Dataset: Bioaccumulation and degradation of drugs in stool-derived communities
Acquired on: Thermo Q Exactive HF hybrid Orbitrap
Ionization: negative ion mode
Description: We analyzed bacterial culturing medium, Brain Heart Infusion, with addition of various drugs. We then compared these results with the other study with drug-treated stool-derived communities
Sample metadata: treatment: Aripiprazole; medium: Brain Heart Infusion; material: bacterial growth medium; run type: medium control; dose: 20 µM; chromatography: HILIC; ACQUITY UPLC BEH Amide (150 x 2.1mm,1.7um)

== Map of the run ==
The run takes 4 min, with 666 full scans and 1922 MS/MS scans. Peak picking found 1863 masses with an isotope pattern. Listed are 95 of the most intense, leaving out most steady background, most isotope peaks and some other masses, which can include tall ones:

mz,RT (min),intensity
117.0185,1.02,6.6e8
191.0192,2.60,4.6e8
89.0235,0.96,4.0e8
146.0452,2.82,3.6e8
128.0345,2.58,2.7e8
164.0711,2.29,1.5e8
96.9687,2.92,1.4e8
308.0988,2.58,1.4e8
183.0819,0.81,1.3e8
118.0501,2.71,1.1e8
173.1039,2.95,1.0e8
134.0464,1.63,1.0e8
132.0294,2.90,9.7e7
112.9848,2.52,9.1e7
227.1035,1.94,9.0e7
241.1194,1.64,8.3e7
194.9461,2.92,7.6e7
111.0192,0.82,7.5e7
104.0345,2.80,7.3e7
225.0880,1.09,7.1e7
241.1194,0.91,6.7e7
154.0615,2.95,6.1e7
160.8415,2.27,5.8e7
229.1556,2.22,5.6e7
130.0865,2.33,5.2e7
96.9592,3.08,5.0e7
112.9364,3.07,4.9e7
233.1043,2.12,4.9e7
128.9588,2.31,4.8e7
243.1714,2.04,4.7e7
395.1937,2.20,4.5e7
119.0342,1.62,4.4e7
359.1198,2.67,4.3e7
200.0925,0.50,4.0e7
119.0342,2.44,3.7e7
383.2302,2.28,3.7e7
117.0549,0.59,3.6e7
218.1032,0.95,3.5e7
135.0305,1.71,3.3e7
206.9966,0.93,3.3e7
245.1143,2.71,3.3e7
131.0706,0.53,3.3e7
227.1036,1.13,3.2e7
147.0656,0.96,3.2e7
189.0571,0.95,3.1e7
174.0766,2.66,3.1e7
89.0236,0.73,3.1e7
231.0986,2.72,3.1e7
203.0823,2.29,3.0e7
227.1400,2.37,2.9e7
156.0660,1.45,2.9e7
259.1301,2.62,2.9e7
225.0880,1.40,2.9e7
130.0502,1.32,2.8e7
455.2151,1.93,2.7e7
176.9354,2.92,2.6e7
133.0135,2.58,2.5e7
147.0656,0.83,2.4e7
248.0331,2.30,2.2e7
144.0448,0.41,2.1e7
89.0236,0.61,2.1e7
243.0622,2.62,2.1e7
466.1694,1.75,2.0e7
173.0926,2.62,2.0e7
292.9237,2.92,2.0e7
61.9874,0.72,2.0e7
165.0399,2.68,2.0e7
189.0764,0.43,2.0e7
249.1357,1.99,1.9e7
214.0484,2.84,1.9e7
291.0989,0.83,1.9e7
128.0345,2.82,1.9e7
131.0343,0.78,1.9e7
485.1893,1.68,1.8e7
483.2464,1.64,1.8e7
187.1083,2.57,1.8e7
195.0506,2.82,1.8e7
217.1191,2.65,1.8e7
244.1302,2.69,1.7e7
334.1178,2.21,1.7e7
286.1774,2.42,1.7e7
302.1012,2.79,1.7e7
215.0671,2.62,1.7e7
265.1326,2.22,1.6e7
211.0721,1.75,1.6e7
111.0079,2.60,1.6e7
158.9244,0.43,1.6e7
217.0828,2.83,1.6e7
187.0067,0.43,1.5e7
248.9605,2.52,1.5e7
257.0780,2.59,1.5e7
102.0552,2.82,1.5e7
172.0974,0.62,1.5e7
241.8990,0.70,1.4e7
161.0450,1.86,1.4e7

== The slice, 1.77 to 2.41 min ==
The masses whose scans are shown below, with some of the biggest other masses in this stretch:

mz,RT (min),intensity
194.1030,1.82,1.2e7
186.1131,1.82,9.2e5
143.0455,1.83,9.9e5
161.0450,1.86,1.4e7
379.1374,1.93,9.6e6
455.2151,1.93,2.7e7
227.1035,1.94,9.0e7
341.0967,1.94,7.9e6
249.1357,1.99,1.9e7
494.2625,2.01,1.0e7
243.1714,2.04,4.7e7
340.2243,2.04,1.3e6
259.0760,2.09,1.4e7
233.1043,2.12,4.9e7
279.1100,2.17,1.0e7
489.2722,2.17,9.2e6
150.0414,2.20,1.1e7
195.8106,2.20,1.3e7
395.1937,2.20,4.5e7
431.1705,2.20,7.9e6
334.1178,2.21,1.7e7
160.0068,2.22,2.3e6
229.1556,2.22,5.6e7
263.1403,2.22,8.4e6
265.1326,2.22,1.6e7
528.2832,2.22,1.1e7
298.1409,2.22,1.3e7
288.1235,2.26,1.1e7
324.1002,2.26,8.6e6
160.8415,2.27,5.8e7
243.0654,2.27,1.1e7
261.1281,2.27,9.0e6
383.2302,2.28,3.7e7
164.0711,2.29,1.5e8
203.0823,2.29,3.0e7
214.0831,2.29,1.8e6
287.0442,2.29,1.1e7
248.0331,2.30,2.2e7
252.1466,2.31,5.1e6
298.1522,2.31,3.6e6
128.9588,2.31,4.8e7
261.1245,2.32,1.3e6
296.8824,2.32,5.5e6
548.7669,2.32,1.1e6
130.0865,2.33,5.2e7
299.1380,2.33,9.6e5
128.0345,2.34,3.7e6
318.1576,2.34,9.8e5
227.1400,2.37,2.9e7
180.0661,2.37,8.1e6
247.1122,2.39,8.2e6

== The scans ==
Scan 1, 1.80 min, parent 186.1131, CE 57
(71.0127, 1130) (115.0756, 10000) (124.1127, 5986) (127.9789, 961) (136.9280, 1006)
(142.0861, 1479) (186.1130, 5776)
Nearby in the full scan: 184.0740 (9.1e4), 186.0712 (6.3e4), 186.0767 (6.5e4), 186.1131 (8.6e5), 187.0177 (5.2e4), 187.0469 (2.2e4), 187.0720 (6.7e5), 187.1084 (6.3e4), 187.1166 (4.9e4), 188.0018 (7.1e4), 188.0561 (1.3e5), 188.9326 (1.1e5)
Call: Ion C9H16NO3-, likely [M-H]- of C9H17NO3; structure open. Class: Carboxylic acids and derivatives.
Annotated peaks:
  71.0127 C3H3O2-
  115.0756 C6H11O2- loss of C3H5NO
  124.1127 C8H14N- loss of CH2O3
  142.0861 C7H12NO2- loss of C2H4O
  186.1130 C9H16NO3- (precursor)
Structure candidates for C9H17NO3 [M-H]-, most likely first:
  4-methyl-2-(2-oxopropylamino)pentanoic acid, CC(=O)CNC(CC(C)C)C(=O)O: 50%
  3-methyl-2-(2-oxopropylamino)pentanoic acid, CCC(C)C(NCC(C)=O)C(=O)O: 5%
  something else: 45%

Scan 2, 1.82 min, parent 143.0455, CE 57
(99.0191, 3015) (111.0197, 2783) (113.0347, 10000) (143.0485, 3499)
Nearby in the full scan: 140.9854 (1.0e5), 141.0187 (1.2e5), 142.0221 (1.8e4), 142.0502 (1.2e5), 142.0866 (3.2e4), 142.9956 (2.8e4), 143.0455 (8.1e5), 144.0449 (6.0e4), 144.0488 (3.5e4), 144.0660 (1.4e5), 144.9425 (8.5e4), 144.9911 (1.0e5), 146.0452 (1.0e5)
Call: Ion C5H7N2O3-, likely [M-H]- of C5H8N2O3; structure open.
Annotated peaks:
  99.0191 C3H3N2O2- loss of C2H4O
  111.0197 C4H3N2O2- loss of CH4O
  113.0347 C4H5N2O2- loss of CH2O
Structure candidates for C5H8N2O3 [M-H]-, most likely first:
  3-(hydroxymethyl)piperazine-2,5-dione, O=C1CNC(=O)C(CO)N1: 22%
  something else: 78%

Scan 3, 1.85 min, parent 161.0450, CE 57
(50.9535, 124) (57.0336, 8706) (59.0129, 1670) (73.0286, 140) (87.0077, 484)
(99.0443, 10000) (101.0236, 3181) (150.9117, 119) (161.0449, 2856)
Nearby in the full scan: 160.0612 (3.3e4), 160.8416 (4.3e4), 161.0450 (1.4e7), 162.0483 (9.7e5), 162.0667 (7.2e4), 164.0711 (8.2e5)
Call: Ion formula C6H9O5-; adduct and structure open. Class: Fatty Acyls.
Annotated peaks:
  57.0336 C3H5O-
  59.0129 C2H3O2-
  87.0077 C3H3O3- loss of C3H6O2
  99.0443 C5H7O2- loss of CH2O3
  101.0236 C4H5O3- loss of C2H4O2
  161.0449 C6H9O5- (precursor)

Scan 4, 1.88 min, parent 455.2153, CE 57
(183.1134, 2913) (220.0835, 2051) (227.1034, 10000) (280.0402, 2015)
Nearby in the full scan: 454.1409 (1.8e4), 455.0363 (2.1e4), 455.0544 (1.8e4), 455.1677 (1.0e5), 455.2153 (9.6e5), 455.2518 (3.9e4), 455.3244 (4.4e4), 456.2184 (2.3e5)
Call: Ion formula C20H31N4O8-; adduct and structure open. Class: Carboxylic acids and derivatives. This ion alone may not settle the call.
Annotated peaks:
  183.1134 C9H15N2O2-
  227.1034 C10H15N2O4-

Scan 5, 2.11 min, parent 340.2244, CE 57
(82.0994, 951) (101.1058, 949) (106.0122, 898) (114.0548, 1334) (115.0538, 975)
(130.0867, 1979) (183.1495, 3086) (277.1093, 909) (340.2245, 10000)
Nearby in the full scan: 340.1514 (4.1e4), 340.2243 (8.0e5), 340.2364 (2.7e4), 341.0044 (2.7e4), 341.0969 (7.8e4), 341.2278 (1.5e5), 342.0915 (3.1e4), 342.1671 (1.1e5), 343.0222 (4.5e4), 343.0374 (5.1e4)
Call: Ion C17H30N3O4-, likely [M-H]- of C17H31N3O4; structure open.
Annotated peaks:
  106.0122 C2H4NO4-
  114.0548 C5H8NO2-
  115.0538 C9H7-
  130.0867 C6H12NO2-
  183.1495 C10H19N2O-
  340.2245 C17H30N3O4- (precursor)

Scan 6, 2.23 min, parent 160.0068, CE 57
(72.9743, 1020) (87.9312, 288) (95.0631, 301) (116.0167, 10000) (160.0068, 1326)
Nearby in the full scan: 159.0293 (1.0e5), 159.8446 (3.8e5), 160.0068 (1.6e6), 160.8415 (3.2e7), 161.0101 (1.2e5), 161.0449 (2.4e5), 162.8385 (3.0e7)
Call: Ion C5H6NO3S-, likely [M-H]- of C5H7NO3S; structure open.
Annotated peaks:
  72.9743 C2HOS- loss of C3H5NO2
  116.0167 C4H6NOS- loss of CO2
  160.0068 C5H6NO3S- (precursor)
Structure candidates for C5H7NO3S [M-H]-, most likely first:
  5-oxothiomorpholine-3-carboxylic acid, O=C1CSCC(C(=O)O)N1: 14%
  3-sulfanylidenemorpholine-2-carboxylic acid, O=C(O)C1OCCNC1=S: 3%
  something else: 83%

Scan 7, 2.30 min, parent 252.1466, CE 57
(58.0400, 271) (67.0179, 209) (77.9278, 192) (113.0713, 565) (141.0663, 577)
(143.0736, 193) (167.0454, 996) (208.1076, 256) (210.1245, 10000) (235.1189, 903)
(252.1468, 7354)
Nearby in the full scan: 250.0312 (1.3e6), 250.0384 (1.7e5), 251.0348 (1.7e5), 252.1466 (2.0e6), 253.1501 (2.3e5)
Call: [M-H]- of C11H19N5O2; a weak lead is Verpacamide A, NC(N)=NCCCC1NC(=O)C2CCCN2C1=O or something close to it.
Annotated peaks:
  113.0713 C5H9N2O-
  141.0663 C6H9N2O2-
  210.1245 C10H16N3O2- loss of CH2N2
  235.1189 C11H15N4O2- loss of NH3
  252.1468 C11H18N5O2- (precursor)

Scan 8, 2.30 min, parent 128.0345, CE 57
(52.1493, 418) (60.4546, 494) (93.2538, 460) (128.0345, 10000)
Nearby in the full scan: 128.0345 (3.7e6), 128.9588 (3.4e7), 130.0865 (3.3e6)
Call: Ion formula C5H6NO3-; adduct and structure open. May be an in-source fragment.

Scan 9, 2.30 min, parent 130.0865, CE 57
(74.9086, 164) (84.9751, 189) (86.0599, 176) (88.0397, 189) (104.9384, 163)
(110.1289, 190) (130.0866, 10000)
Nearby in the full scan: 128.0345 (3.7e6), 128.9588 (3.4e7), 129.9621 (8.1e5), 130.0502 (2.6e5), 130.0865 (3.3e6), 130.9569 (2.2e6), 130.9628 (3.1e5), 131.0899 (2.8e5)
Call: Ion formula C6H12NO2-; adduct and structure open. This scan alone may not settle the call.

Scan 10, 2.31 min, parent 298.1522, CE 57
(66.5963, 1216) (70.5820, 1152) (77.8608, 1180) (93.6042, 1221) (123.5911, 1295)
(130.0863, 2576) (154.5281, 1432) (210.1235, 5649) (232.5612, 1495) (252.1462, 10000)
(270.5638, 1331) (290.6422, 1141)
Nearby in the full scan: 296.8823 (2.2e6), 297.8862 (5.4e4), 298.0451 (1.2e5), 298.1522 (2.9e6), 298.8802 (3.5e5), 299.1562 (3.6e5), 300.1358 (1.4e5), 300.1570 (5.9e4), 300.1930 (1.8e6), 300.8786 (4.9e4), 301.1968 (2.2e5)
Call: Appears at about the same time as scan 7, and the two masses fit one molecule, C11H19N5O2, as [M-H]- there and [M+HCOO]- here. The ion is then C12H20N5O4-.
Annotated peaks:
  130.0863 C6H12NO2-
  210.1235 C10H16N3O2- loss of C2H4N2O2
  252.1462 C11H18N5O2- loss of CH2O2

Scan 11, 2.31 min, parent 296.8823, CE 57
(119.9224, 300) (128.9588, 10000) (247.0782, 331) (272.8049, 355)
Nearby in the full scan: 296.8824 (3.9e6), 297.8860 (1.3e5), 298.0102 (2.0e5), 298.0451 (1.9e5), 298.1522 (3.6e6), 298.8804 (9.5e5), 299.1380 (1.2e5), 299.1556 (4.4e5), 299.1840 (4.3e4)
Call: Likely inorganic or metal-containing ion.

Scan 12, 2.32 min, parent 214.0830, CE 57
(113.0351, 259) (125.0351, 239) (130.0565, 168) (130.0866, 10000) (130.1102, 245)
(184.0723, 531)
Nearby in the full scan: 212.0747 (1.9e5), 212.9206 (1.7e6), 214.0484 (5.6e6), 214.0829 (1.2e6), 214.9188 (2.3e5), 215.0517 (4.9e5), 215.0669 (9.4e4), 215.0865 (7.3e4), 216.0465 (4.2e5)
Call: Tentative composition C8H12N3O4-. The spectrum may be mixed.
Annotated peaks:
  130.0866 C6H12NO2- loss of C2N2O2
  184.0723 C7H10N3O3- loss of CH2O

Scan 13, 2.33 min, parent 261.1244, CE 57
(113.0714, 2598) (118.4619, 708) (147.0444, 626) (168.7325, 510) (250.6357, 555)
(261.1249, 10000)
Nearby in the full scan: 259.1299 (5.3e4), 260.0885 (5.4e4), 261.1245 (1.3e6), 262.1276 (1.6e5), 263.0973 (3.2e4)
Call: Tentative composition C14H17N2O3-.
Annotated peaks:
  113.0714 C5H9N2O-
  147.0444 C9H7O2-
  261.1249 C14H17N2O3- (precursor)

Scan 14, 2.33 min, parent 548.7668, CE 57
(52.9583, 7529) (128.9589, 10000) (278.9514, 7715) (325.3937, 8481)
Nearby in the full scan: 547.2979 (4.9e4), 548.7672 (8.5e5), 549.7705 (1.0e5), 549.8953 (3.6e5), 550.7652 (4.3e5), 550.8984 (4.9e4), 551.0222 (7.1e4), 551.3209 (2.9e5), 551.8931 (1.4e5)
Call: Likely inorganic or metal-containing ion.

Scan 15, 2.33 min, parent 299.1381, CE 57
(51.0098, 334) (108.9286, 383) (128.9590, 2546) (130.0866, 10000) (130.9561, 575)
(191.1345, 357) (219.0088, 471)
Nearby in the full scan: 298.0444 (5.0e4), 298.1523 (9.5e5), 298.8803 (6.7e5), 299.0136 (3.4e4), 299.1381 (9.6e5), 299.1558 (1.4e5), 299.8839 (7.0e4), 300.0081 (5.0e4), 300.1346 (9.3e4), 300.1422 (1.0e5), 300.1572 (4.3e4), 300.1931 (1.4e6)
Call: Candidate ion formulas, none certain: C17H19N2O3- 0.22. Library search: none.

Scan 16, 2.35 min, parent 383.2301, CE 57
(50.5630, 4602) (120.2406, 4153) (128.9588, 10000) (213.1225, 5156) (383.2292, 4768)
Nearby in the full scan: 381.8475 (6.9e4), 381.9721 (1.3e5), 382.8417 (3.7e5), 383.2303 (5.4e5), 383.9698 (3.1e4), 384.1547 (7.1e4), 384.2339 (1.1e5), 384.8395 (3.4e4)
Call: Ion formula C18H31N4O5-; adduct and structure open. This scan alone may not settle the call. Some main peaks are unassigned, so the spectrum may be mixed.

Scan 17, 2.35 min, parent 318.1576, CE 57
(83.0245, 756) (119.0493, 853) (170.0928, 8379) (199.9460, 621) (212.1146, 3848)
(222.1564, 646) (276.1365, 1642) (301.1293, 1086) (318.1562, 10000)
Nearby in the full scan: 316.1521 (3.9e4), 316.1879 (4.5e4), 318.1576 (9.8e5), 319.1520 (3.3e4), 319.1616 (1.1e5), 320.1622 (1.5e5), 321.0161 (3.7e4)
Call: Likely N=C(N)NCCCC1NC(=O)C(Cc2ccc(O)cc2)NC1=O or a close isomer (C15H21N5O3, [M-H]-).
Annotated peaks:
  83.0245 C3H3N2O-
  119.0493 C8H7O-
  170.0928 C7H12N3O2-
  212.1146 C8H14N5O2-
  301.1293 C15H17N4O3- loss of NH3
  318.1562 C15H20N5O3- (precursor)

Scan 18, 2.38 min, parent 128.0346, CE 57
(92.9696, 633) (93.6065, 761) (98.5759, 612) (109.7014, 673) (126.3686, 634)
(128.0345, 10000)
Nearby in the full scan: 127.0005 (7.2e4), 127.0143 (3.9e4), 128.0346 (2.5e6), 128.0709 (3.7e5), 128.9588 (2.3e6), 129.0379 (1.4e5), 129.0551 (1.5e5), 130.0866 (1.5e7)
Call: Tentative composition C5H6NO3-. This scan alone may not settle the call.

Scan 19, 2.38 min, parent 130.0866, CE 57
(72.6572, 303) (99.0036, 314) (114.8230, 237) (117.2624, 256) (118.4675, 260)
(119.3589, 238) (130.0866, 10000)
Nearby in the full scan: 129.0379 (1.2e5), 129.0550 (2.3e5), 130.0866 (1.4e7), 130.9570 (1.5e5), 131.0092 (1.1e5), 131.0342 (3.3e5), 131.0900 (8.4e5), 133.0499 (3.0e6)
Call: Tentative composition C6H12NO2-. This scan alone may not settle the call.

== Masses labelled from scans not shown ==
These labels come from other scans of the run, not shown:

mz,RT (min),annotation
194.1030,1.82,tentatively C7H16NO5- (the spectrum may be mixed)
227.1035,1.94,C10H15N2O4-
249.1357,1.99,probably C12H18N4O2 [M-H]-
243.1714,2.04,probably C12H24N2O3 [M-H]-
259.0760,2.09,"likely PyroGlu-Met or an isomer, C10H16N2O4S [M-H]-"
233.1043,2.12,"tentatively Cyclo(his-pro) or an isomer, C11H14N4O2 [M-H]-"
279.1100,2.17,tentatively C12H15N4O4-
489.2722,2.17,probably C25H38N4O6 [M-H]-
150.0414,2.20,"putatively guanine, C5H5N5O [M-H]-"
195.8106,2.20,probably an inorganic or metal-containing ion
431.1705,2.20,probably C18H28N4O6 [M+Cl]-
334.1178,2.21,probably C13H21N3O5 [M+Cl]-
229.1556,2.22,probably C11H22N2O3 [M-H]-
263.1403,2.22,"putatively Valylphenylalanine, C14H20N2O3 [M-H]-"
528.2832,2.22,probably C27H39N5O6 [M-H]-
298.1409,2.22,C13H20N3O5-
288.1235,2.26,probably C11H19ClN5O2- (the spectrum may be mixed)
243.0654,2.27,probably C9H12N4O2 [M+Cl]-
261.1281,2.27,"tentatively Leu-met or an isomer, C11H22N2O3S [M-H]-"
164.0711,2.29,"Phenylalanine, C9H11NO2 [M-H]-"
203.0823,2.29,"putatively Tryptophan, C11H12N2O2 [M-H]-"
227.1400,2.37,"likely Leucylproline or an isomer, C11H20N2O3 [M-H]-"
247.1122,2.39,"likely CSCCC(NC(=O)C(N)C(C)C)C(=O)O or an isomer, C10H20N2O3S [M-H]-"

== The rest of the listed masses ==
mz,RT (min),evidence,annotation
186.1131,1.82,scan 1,probably C9H17NO3 [M-H]-
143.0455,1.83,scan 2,probably C5H8N2O3 [M-H]-
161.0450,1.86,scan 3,C6H9O5-
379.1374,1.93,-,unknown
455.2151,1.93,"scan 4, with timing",probably [2M-H]- of the molecule that gives 227.1035 (C10H16N2O4)
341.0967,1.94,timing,probably [M+CF3COO]- of the molecule that gives 227.1035 (C10H16N2O4)
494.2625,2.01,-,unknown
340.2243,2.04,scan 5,probably C17H31N3O4 [M-H]-
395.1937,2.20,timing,probably [M-H]- of the molecule that gives 431.1705 (C18H28N4O6)
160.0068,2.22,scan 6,probably C5H7NO3S [M-H]-
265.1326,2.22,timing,probably [M+Cl]- of the molecule that gives 229.1556 (C11H22N2O3)
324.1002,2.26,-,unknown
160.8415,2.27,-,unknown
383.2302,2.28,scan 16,probably C18H31N4O5- (the spectrum may be mixed)
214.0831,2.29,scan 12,tentatively C8H12N3O4- (the spectrum may be mixed)
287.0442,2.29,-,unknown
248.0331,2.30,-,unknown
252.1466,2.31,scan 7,"tentatively Verpacamide A or an isomer, C11H19N5O2 [M-H]-"
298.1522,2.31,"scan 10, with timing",probably [M+HCOO]- of the molecule that gives 252.1466 (tentatively Verpacamide A or an isomer)
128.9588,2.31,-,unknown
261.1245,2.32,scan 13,tentatively C14H17N2O3-
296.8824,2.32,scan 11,probably an inorganic or metal-containing ion
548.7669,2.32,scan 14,probably an inorganic or metal-containing ion
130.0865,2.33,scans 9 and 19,probably C6H12NO2-
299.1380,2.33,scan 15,unknown
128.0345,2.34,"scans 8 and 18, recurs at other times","probably C5H6NO3- (perhaps background, or a peak's tail)"
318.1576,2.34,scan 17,"likely N=C(N)NCCCC1NC(=O)C(Cc2ccc(O)cc2)NC1=O or an isomer, C15H21N5O3 [M-H]-"
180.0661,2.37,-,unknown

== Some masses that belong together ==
- At 1.94 min, 3 masses probably come from one molecule, C10H16N2O4: 227.1035 [M-H]-, 341.0967 [M+CF3COO]- and 455.2151 [2M-H]-.
- At 2.20 min, 2 masses probably come from one molecule, C18H28N4O6: 431.1705 [M+Cl]- and 395.1937 [M-H]-.
- At 2.22 min, 2 masses probably come from one molecule, C11H22N2O3: 229.1556 [M-H]- and 265.1326 [M+Cl]-.
- At 2.31 min, 2 masses probably come from one molecule, tentatively Verpacamide A or an isomer (C11H19N5O2): 252.1466 [M-H]- and 298.1522 [M+HCOO]-.